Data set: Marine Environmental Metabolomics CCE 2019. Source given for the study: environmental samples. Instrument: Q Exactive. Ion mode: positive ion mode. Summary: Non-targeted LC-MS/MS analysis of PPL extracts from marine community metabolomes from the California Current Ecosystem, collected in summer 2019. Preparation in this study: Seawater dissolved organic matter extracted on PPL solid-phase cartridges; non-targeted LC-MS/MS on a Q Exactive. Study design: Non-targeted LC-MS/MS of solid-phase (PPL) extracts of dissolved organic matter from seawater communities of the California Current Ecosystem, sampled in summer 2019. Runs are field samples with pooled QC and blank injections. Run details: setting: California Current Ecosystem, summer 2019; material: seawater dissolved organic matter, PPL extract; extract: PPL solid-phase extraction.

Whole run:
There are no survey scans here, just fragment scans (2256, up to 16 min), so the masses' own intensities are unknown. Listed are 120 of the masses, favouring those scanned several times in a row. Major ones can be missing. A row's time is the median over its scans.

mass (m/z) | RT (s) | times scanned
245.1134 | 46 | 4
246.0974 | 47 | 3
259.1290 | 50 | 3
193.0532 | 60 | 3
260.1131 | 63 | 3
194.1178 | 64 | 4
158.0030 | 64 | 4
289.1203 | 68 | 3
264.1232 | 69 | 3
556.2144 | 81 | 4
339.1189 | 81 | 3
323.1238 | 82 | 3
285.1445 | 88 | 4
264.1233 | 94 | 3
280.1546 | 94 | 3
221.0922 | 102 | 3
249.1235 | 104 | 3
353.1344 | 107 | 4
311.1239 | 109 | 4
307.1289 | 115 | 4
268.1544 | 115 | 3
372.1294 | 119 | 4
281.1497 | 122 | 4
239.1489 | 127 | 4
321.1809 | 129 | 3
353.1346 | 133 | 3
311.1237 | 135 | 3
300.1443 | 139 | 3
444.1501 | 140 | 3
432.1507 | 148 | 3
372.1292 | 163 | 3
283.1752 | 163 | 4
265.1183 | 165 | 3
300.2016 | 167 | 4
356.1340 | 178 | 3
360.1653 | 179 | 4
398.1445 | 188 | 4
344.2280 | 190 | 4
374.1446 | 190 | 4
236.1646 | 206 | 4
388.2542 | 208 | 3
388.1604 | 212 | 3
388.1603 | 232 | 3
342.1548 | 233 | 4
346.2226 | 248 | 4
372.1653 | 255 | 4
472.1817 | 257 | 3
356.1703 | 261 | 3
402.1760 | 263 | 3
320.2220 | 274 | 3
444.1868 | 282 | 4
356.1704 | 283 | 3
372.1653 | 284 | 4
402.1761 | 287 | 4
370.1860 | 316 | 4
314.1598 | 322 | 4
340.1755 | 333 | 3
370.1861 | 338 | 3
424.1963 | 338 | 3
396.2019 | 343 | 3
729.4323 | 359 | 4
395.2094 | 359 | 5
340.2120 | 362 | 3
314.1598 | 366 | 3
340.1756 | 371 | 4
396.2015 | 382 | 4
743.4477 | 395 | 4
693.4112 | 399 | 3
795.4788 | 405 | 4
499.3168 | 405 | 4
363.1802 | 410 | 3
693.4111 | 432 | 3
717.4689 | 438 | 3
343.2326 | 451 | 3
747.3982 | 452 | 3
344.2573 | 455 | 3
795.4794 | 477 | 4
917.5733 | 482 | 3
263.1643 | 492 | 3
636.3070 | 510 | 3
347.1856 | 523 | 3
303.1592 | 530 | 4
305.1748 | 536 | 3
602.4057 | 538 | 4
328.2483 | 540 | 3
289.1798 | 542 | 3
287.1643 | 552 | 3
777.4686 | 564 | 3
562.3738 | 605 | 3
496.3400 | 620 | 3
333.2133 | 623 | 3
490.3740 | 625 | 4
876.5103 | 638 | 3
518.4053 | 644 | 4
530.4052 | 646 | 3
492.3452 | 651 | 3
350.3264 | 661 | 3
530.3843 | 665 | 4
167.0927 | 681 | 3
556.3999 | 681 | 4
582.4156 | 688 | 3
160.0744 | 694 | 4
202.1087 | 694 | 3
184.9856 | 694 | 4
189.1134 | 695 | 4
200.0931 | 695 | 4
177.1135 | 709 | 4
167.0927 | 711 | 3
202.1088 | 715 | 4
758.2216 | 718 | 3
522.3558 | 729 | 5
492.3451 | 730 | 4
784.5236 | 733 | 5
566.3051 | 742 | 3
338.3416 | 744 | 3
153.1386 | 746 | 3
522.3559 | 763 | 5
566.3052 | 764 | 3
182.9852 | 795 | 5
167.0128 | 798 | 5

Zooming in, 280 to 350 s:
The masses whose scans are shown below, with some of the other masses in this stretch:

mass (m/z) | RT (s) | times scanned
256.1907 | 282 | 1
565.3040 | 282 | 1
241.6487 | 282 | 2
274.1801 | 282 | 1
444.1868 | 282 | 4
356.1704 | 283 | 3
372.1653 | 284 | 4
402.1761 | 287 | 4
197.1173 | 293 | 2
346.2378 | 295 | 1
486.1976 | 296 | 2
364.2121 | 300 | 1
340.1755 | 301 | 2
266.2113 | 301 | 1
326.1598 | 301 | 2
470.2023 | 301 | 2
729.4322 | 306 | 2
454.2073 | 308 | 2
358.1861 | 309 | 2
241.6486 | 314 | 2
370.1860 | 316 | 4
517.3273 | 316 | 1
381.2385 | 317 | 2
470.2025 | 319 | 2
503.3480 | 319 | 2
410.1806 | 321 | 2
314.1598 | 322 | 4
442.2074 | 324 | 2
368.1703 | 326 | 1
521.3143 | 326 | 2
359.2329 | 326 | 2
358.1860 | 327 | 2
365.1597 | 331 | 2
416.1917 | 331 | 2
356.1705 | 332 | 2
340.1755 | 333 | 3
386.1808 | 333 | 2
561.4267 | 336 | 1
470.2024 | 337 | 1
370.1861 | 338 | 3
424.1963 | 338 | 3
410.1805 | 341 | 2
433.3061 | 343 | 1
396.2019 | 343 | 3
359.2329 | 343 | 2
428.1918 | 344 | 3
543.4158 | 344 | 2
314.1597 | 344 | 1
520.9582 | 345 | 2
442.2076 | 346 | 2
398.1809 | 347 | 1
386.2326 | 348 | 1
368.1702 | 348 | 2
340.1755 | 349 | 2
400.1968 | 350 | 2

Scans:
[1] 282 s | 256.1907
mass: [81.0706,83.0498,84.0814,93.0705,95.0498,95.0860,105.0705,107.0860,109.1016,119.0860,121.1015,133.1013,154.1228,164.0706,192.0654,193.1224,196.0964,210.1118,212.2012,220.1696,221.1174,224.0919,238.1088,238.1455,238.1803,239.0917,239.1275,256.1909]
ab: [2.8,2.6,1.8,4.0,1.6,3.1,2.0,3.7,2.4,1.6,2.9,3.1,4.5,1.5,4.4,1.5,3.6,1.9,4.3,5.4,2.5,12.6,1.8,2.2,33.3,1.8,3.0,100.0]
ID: Ion formula C14H26NO3+; adduct and structure open.
Peak formulas, by exact mass:
  81.0706 = C6H9+
  83.0498 = C5H7O+
  84.0814 = C5H10N+
  93.0705 = C7H9+
  95.0498 = C6H7O+
  95.0860 = C7H11+
  105.0705 = C8H9+
  107.0860 = C8H11+
  109.1016 = C8H13+
  119.0860 = C9H11+
  121.1015 = C9H13+
  154.1228 = C9H16NO+
  193.1224 = C12H17O2+
  212.2012 = C13H26NO+ loss of CO2
  220.1696 = C14H22NO+ loss of 2 H2O
  238.1803 = C14H24NO2+ loss of H2O
  256.1909 = precursor

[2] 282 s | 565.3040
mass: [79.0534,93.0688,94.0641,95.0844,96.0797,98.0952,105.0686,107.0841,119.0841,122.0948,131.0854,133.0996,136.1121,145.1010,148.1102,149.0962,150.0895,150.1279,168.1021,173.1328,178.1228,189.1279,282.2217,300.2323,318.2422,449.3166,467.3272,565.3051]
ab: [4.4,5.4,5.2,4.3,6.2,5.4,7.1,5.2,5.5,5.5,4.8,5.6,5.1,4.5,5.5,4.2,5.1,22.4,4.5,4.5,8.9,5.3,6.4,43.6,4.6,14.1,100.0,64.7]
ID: Low-mass fragments fit 150.1279 C10H16N+, 136.1121 C9H14N+. No formula scored well. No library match.

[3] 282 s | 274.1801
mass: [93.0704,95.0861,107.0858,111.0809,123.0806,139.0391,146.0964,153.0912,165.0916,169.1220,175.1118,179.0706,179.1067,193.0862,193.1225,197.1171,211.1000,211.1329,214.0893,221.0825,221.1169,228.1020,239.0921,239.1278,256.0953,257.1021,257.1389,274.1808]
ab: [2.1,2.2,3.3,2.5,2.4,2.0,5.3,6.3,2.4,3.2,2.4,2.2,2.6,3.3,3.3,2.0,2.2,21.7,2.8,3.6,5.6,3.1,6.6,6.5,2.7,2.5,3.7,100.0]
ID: Tentative composition C17H24NO2+. The call may need more than this one scan.

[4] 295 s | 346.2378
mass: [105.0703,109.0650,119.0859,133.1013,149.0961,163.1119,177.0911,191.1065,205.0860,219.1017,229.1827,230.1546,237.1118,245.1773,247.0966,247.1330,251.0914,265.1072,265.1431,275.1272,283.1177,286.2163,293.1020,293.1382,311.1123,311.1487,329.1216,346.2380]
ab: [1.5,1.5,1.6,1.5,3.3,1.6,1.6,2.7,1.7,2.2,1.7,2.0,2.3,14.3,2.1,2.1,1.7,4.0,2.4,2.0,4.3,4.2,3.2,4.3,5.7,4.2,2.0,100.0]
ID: Tentative composition C21H32NO3+. This scan alone may not settle the call.

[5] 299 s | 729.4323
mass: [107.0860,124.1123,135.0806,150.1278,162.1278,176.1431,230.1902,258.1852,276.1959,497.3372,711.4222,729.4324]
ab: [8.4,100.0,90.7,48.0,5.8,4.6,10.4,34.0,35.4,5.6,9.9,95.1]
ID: Tentative composition C40H61N2O10+.
Peak formulas, by exact mass:
  107.0860 = C8H11+
  124.1123 = C8H14N+
  135.0806 = C9H11O+
  150.1278 = C10H16N+
  162.1278 = C11H16N+
  176.1431 = C12H18N+
  230.1902 = C16H24N+
  258.1852 = C17H24NO+
  276.1959 = C17H26NO2+
  711.4222 = C40H59N2O9+ loss of H2O
  729.4324 = precursor

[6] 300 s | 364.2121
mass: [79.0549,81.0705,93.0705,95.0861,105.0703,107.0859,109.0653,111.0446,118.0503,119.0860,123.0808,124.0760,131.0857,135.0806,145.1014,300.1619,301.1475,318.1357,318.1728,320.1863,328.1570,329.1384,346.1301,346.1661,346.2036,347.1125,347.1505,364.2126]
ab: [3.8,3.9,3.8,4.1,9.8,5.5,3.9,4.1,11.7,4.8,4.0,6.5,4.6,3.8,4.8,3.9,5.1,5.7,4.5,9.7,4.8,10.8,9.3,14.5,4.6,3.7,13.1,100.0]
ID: Ion formula C20H30NO5+; adduct and structure open. This scan alone may not settle the call.
Peak formulas, by exact mass:
  79.0549 = C6H7+
  81.0705 = C6H9+
  93.0705 = C7H9+
  95.0861 = C7H11+
  105.0703 = C8H9+
  107.0859 = C8H11+
  109.0653 = C7H9O+
  111.0446 = C6H7O2+
  118.0503 = C4H8NO3+
  119.0860 = C9H11+
  123.0808 = C8H11O+
  124.0760 = C7H10NO+
  131.0857 = C10H11+
  135.0806 = C9H11O+
  320.1863 = C18H26NO4+ loss of C2H4O
  346.2036 = C20H28NO4+ loss of H2O
  364.2126 = precursor

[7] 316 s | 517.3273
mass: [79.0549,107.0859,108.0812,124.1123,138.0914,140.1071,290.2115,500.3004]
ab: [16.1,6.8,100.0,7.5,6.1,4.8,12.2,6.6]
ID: Tentative composition C29H45N2O6+.
Peak formulas, by exact mass:
  79.0549 = C6H7+
  107.0859 = C8H11+
  108.0812 = C7H10N+
  124.1123 = C8H14N+
  138.0914 = C8H12NO+
  140.1071 = C8H14NO+
Candidates for C29H44N2O6 [M+H]+, with the chance of each:
  CC(=O)C1(O)CCC2C3CCC4=CC(=NOCC(=O)NC(CC(C)C)C(=O)O)CCC4(C)C3CCC21C, p=14%
  none of these, p=86%

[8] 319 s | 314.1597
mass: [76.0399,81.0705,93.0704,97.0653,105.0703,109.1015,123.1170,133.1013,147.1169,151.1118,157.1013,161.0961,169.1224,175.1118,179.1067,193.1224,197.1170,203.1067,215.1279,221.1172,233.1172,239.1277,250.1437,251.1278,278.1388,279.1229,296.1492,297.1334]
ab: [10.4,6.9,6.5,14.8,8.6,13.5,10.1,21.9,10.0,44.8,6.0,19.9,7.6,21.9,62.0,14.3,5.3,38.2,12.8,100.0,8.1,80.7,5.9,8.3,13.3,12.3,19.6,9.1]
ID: Ion formula C15H24NO6+; adduct and structure open.
Peak formulas, by exact mass:
  76.0399 = C2H6NO2+
  81.0705 = C6H9+
  93.0704 = C7H9+
  97.0653 = C6H9O+
  105.0703 = C8H9+
  109.1015 = C8H13+
  123.1170 = C9H15+
  147.1169 = C11H15+
  151.1118 = C10H15O+
  157.1013 = C12H13+
  161.0961 = C11H13O+
  169.1224 = C10H17O2+
  175.1118 = C12H15O+
  179.1067 = C11H15O2+
  193.1224 = C12H17O2+
  203.1067 = C13H15O2+
  215.1279 = C11H19O4+ loss of C4H5NO2
  221.1172 = C13H17O3+ loss of C2H7NO3
  233.1172 = C14H17O3+
  239.1277 = C13H19O4+ loss of C2H5NO2
  251.1278 = C14H19O4+ loss of CH5NO2
  278.1388 = C15H20NO4+ loss of 2 H2O
  279.1229 = C15H19O5+ loss of H2O + NH3
  297.1334 = C15H21O6+ loss of NH3

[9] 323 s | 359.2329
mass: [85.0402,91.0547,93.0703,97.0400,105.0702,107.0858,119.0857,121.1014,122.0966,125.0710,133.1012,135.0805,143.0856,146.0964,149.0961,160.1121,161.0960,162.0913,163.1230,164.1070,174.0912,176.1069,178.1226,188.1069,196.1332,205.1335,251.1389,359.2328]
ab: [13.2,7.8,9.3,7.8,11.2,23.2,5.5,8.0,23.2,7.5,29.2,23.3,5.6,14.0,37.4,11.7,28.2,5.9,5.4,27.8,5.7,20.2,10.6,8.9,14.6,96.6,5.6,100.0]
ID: Ion formula C21H31N2O3+; adduct and structure open.
Peak formulas, by exact mass:
  85.0402 = C3H5N2O+
  91.0547 = C7H7+
  93.0703 = C7H9+
  97.0400 = C4H5N2O+
  105.0702 = C8H9+
  107.0858 = C8H11+
  119.0857 = C9H11+
  121.1014 = C9H13+
  122.0966 = C8H12N+
  125.0710 = C6H9N2O+
  135.0805 = C9H11O+
  143.0856 = C11H11+
  146.0964 = C10H12N+
  149.0961 = C10H13O+
  160.1121 = C11H14N+
  161.0960 = C11H13O+
  162.0913 = C10H12NO+
  163.1230 = C10H15N2+
  164.1070 = C10H14NO+
  174.0912 = C11H12NO+
  176.1069 = C11H14NO+
  178.1226 = C11H16NO+
  188.1069 = C12H14NO+
  196.1332 = C11H18NO2+
  205.1335 = C12H17N2O+
  359.2328 = precursor

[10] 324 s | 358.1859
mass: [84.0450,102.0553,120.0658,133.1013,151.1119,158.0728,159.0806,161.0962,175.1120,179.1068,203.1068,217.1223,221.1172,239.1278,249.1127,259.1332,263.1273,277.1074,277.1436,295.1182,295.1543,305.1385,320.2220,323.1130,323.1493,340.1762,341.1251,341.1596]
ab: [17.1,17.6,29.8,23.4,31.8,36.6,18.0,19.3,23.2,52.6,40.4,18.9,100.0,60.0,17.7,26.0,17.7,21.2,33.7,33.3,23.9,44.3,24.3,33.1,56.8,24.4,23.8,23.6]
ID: Ion formula C17H28NO7+; adduct and structure open.
Peak formulas, by exact mass:
  84.0450 = C4H6NO+
  102.0553 = C4H8NO2+
  120.0658 = C4H10NO3+
  151.1119 = C10H15O+
  158.0728 = C11H10O+•
  159.0806 = C11H11O+
  161.0962 = C11H13O+
  175.1120 = C12H15O+
  179.1068 = C11H15O2+
  217.1223 = C14H17O2+
  221.1172 = C13H17O3+
  239.1278 = C13H19O4+
  249.1127 = C14H17O4+
  259.1332 = C16H19O3+
  277.1074 = C15H17O5+
  277.1436 = C16H21O4+
  295.1182 = C15H19O6+
  295.1543 = C16H23O5+ loss of CH5NO2
  305.1385 = C17H21O5+ loss of 2 H2O + NH3
  323.1493 = C17H23O6+ loss of H2O + NH3
  340.1762 = C17H26NO6+ loss of H2O
  341.1596 = C17H25O7+ loss of NH3

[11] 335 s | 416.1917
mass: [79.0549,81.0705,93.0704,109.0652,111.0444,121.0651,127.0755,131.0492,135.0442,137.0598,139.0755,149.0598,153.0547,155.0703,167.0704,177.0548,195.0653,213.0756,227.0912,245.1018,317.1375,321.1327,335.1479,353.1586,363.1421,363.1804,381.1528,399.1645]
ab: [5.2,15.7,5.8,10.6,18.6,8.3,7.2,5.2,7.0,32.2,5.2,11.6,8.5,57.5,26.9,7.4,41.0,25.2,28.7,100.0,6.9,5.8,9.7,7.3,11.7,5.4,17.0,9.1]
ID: C19H30NO9+; most likely C19H26O9 as [M+NH4]+. No structure assigned.
Peak formulas, by exact mass:
  79.0549 = C6H7+
  81.0705 = C6H9+
  93.0704 = C7H9+
  109.0652 = C7H9O+
  111.0444 = C6H7O2+
  121.0651 = C8H9O+
  127.0755 = C7H11O2+
  131.0492 = C9H7O+
  135.0442 = C8H7O2+
  137.0598 = C8H9O2+
  139.0755 = C8H11O2+
  149.0598 = C9H9O2+
  153.0547 = C8H9O3+
  155.0703 = C8H11O3+
  167.0704 = C9H11O3+
  177.0548 = C10H9O3+
  195.0653 = C10H11O4+

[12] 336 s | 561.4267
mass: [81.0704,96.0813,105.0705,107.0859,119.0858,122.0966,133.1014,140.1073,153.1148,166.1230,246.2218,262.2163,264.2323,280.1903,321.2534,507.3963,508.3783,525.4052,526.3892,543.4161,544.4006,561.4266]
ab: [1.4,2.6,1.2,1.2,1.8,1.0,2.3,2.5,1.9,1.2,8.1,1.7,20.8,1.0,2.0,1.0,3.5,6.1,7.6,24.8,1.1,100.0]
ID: Ion formula C33H57N2O5+; adduct and structure open.
Peak formulas, by exact mass:
  81.0704 = C6H9+
  96.0813 = C6H10N+
  105.0705 = C8H9+
  107.0859 = C8H11+
  119.0858 = C9H11+
  122.0966 = C8H12N+
  140.1073 = C8H14NO+
  166.1230 = C10H16NO+
  246.2218 = C17H28N+
  264.2323 = C17H30NO+
  507.3963 = C33H51N2O2+ loss of 3 H2O
  525.4052 = C33H53N2O3+ loss of 2 H2O
  526.3892 = C33H52NO4+ loss of H2O + NH3
  543.4161 = C33H55N2O4+ loss of H2O
  544.4006 = C33H54NO5+ loss of NH3
  561.4266 = precursor

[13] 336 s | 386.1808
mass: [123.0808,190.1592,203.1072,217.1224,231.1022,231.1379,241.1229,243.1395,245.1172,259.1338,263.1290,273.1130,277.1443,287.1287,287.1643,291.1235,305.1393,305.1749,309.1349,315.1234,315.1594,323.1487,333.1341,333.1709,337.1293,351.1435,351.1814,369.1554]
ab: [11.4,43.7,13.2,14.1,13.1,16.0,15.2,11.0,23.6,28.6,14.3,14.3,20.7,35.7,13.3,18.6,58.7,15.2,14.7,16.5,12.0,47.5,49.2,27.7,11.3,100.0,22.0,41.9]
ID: Ion formula C18H28NO8+; adduct and structure open.
Peak formulas, by exact mass:
  123.0808 = C8H11O+
  190.1592 = C13H20N+
  203.1072 = C13H15O2+
  217.1224 = C14H17O2+
  231.1379 = C15H19O2+
  241.1229 = C16H17O2+
  243.1395 = C16H19O2+
  245.1172 = C15H17O3+
  259.1338 = C16H19O3+
  263.1290 = C15H19O4+
  273.1130 = C16H17O4+
  277.1443 = C16H21O4+
  287.1287 = C17H19O4+
  291.1235 = C16H19O5+
  305.1393 = C17H21O5+
  309.1349 = C16H21O6+ loss of C2H7NO2
  315.1234 = C18H19O5+
  333.1341 = C18H21O6+ loss of 2 H2O + NH3
  337.1293 = C17H21O7+
  369.1554 = C18H25O8+ loss of NH3

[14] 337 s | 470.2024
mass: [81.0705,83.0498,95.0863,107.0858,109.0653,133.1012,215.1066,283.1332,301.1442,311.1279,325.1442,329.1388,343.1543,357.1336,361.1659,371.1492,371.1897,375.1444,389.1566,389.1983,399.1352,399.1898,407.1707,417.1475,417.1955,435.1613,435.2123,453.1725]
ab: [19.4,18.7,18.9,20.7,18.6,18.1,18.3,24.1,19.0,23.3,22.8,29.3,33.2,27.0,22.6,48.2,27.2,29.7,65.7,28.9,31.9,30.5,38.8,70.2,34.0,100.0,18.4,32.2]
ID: Ion formula C22H32NO10+; adduct and structure open.
Peak formulas, by exact mass:
  81.0705 = C6H9+
  83.0498 = C5H7O+
  95.0863 = C7H11+
  107.0858 = C8H11+
  109.0653 = C7H9O+
  215.1066 = C14H15O2+
  301.1442 = C18H21O4+
  311.1279 = C19H19O4+
  325.1442 = C20H21O4+
  329.1388 = C19H21O5+
  343.1543 = C20H23O5+
  357.1336 = C20H21O6+
  361.1659 = C20H25O6+
  371.1492 = C21H23O6+
  375.1444 = C20H23O7+
  399.1898 = C19H29NO8+•
  407.1707 = C21H27O8+ loss of CH5NO2

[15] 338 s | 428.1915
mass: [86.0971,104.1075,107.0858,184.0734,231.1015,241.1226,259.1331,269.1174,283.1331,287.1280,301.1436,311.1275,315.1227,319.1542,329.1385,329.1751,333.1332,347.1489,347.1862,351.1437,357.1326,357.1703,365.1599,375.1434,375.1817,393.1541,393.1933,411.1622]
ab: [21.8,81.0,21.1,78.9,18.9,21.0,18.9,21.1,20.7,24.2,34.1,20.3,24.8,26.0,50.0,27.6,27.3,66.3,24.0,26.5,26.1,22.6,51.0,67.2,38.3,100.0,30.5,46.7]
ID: Low-mass fragments fit 107.0858 C8H11+, 104.1075 C5H14NO+, 86.0971 C5H12N+. Often a marker: 104.1075 (choline); isomers are possible. No formula scored well. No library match.

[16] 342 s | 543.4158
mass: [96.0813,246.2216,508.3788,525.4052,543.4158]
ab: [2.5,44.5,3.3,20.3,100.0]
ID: Ion formula C33H55N2O4+; adduct and structure open.
Peak formulas, by exact mass:
  96.0813 = C6H10N+
  246.2216 = C17H28N+
  508.3788 = C33H50NO3+ loss of H2O + NH3
  525.4052 = C33H53N2O3+ loss of H2O
  543.4158 = precursor

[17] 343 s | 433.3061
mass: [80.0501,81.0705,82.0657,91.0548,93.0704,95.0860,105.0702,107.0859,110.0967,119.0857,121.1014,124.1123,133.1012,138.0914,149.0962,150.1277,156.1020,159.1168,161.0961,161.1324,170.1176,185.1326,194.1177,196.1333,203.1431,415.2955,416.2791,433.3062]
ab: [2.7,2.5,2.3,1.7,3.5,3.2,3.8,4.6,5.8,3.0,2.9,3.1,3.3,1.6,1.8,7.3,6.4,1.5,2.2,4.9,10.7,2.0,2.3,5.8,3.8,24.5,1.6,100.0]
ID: C25H41N2O4+; most likely C25H40N2O4 as [M+H]+. No structure assigned.
Peak formulas, by exact mass:
  80.0501 = C5H6N+
  81.0705 = C6H9+
  82.0657 = C5H8N+
  91.0548 = C7H7+
  93.0704 = C7H9+
  95.0860 = C7H11+
  105.0702 = C8H9+
  107.0859 = C8H11+
  110.0967 = C7H12N+
  119.0857 = C9H11+
  121.1014 = C9H13+
  124.1123 = C8H14N+
  138.0914 = C8H12NO+
  149.0962 = C10H13O+
  150.1277 = C10H16N+
  156.1020 = C8H14NO2+
  159.1168 = C12H15+
  161.0961 = C11H13O+
  161.1324 = C12H17+
  170.1176 = C9H16NO2+
  185.1326 = C14H17+
  194.1177 = C11H16NO2+
  196.1333 = C11H18NO2+
  203.1431 = C14H19O+
  433.3062 = precursor

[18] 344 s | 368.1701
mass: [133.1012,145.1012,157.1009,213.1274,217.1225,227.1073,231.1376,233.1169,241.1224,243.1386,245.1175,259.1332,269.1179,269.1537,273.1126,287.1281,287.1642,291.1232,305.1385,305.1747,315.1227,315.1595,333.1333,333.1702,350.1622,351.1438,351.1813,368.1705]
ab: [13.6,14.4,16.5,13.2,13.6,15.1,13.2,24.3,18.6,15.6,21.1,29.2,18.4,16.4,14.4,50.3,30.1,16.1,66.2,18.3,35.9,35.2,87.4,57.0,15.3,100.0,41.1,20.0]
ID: C18H26NO7+; most likely C18H22O7 as [M+NH4]+. No structure assigned.
Peak formulas, by exact mass:
  157.1009 = C12H13+
  213.1274 = C15H17O+
  217.1225 = C14H17O2+
  227.1073 = C15H15O2+
  241.1224 = C16H17O2+
  243.1386 = C16H19O2+
  245.1175 = C15H17O3+
  259.1332 = C16H19O3+
  269.1179 = C17H17O3+
  273.1126 = C16H17O4+
  287.1281 = C17H19O4+
  291.1232 = C16H19O5+ loss of C2H7NO2
  305.1385 = C17H21O5+ loss of CH5NO2
  333.1333 = C18H21O6+ loss of H2O + NH3
  350.1622 = C18H24NO6+ loss of H2O
  368.1705 = precursor

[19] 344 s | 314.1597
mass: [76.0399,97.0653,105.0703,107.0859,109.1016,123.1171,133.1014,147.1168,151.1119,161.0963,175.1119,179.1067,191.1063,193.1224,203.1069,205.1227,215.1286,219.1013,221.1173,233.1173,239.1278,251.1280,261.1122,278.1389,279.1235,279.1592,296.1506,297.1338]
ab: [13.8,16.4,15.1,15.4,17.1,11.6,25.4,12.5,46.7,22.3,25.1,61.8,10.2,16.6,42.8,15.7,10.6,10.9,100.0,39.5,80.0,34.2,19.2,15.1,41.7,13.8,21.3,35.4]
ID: Ion formula C15H24NO6+; adduct and structure open.
Peak formulas, by exact mass:
  76.0399 = C2H6NO2+
  97.0653 = C6H9O+
  105.0703 = C8H9+
  107.0859 = C8H11+
  109.1016 = C8H13+
  123.1171 = C9H15+
  147.1168 = C11H15+
  151.1119 = C10H15O+
  161.0963 = C11H13O+
  175.1119 = C12H15O+
  179.1067 = C11H15O2+
  193.1224 = C12H17O2+
  203.1069 = C13H15O2+
  205.1227 = C13H17O2+
  215.1286 = C11H19O4+ loss of C4H5NO2
  221.1173 = C13H17O3+ loss of C2H7NO3
  233.1173 = C14H17O3+
  239.1278 = C13H19O4+ loss of C2H5NO2
  251.1280 = C14H19O4+ loss of CH5NO2
  261.1122 = C15H17O4+ loss of 2 H2O + NH3
  278.1389 = C15H20NO4+ loss of 2 H2O
  279.1235 = C15H19O5+ loss of H2O + NH3
  296.1506 = C15H22NO5+ loss of H2O
  297.1338 = C15H21O6+ loss of NH3

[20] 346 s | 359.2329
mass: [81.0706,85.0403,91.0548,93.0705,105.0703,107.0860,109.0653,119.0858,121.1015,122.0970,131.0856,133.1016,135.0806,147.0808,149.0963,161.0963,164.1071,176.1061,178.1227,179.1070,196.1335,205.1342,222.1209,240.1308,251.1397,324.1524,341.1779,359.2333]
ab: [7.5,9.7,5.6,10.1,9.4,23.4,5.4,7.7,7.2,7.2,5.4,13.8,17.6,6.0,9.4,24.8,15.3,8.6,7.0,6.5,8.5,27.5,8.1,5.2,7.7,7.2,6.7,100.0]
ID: Tentative composition C21H31N2O3+.
Peak formulas, by exact mass:
  81.0706 = C6H9+
  85.0403 = C3H5N2O+
  91.0548 = C7H7+
  93.0705 = C7H9+
  105.0703 = C8H9+
  107.0860 = C8H11+
  109.0653 = C7H9O+
  119.0858 = C9H11+
  121.1015 = C9H13+
  122.0970 = C8H12N+
  131.0856 = C10H11+
  135.0806 = C9H11O+
  147.0808 = C10H11O+
  149.0963 = C10H13O+
  161.0963 = C11H13O+
  164.1071 = C10H14NO+
  178.1227 = C11H16NO+
  179.1070 = C11H15O2+
  196.1335 = C11H18NO2+
  205.1342 = C12H17N2O+
  251.1397 = C13H19N2O3+
  359.2333 = precursor

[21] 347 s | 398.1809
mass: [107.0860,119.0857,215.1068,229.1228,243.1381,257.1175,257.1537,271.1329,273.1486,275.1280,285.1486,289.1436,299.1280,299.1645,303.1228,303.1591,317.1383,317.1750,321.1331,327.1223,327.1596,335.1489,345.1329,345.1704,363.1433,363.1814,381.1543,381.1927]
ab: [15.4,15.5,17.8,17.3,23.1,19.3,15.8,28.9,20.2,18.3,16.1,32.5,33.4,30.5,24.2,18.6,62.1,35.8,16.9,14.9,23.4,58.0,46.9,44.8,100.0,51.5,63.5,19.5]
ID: C19H28NO8+; most likely C19H24O8 as [M+NH4]+. No structure assigned.

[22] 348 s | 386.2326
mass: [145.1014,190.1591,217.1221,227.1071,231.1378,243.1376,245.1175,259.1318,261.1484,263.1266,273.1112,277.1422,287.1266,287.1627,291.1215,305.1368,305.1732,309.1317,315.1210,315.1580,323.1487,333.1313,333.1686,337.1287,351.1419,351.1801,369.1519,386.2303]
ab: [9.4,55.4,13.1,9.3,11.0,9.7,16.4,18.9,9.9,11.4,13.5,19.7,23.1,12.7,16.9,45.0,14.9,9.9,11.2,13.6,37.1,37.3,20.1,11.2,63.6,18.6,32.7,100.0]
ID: No formula scored well. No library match.

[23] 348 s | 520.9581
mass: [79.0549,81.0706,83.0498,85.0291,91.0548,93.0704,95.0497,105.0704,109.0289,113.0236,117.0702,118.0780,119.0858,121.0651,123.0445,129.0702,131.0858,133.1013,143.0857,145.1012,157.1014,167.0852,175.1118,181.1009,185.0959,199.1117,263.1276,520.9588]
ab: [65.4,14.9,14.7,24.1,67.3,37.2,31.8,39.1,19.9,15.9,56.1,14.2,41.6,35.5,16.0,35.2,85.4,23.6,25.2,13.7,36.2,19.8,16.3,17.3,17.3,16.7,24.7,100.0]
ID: Low-mass fragments fit 157.1014 C12H13+, 143.0857 C11H11+, 131.0858 C10H11+, 129.0702 C10H9+, 123.0445 C7H7O2+, 121.0651 C8H9O+, 119.0858 C9H11+, 117.0702 C9H9+, 113.0236 C5H5O3+, 109.0289 C6H5O2+, 105.0704 C8H9+, 95.0497 C6H7O+, 93.0704 C7H9+, 91.0548 C7H7+, 85.0291 C4H5O2+, 83.0498 C5H7O+, 81.0706 C6H9+, 79.0549 C6H7+. Often a marker: 91.0548 (benzyl or tropylium); isomers are possible. No formula scored well. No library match.

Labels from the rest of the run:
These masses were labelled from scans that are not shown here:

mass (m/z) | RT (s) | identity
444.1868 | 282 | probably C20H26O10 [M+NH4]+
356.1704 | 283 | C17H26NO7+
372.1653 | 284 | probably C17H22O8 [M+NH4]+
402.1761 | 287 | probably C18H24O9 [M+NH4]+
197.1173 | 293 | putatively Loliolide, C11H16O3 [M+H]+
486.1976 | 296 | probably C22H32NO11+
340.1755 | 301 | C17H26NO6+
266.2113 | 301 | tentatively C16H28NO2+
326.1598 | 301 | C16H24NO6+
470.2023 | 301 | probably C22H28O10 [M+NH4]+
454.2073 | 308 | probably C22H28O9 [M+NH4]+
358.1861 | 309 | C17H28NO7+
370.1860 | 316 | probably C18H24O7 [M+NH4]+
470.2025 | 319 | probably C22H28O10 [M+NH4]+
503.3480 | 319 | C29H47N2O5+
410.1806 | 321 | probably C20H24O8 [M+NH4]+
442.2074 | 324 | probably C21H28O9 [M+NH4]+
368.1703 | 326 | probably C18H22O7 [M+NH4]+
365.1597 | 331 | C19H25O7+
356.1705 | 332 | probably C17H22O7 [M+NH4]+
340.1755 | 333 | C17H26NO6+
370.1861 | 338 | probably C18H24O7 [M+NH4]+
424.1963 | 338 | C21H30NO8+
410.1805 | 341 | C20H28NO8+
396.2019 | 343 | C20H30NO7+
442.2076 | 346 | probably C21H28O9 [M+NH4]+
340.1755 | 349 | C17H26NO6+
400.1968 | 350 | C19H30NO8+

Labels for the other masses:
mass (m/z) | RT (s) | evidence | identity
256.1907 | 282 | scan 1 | C14H26NO3+
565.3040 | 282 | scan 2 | not assigned
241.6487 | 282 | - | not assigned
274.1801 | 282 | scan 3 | tentatively C17H24NO2+
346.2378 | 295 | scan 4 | tentatively C21H32NO3+
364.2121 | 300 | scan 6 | probably C20H30NO5+
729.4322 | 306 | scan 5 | tentatively C40H61N2O10+
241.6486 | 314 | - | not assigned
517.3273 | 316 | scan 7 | tentatively C29H45N2O6+
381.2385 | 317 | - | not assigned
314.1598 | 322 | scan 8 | C15H24NO6+
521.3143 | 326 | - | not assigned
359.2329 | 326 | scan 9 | C21H31N2O3+
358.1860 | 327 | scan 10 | C17H28NO7+
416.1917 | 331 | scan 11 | probably C19H26O9 [M+NH4]+
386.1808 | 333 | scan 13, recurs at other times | C18H28NO8+ (perhaps background, or a peak's tail)
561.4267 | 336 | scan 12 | C33H57N2O5+
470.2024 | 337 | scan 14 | C22H32NO10+
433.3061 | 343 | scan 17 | probably C25H40N2O4 [M+H]+
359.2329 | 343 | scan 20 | tentatively C21H31N2O3+
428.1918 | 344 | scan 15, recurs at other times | not assigned (perhaps background, or a peak's tail)
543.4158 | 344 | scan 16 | C33H55N2O4+
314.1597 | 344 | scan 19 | C15H24NO6+
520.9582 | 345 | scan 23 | not assigned
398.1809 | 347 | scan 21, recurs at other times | probably C19H24O8 [M+NH4]+ (perhaps background, or a peak's tail)
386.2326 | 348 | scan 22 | not assigned
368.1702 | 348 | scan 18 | probably C18H22O7 [M+NH4]+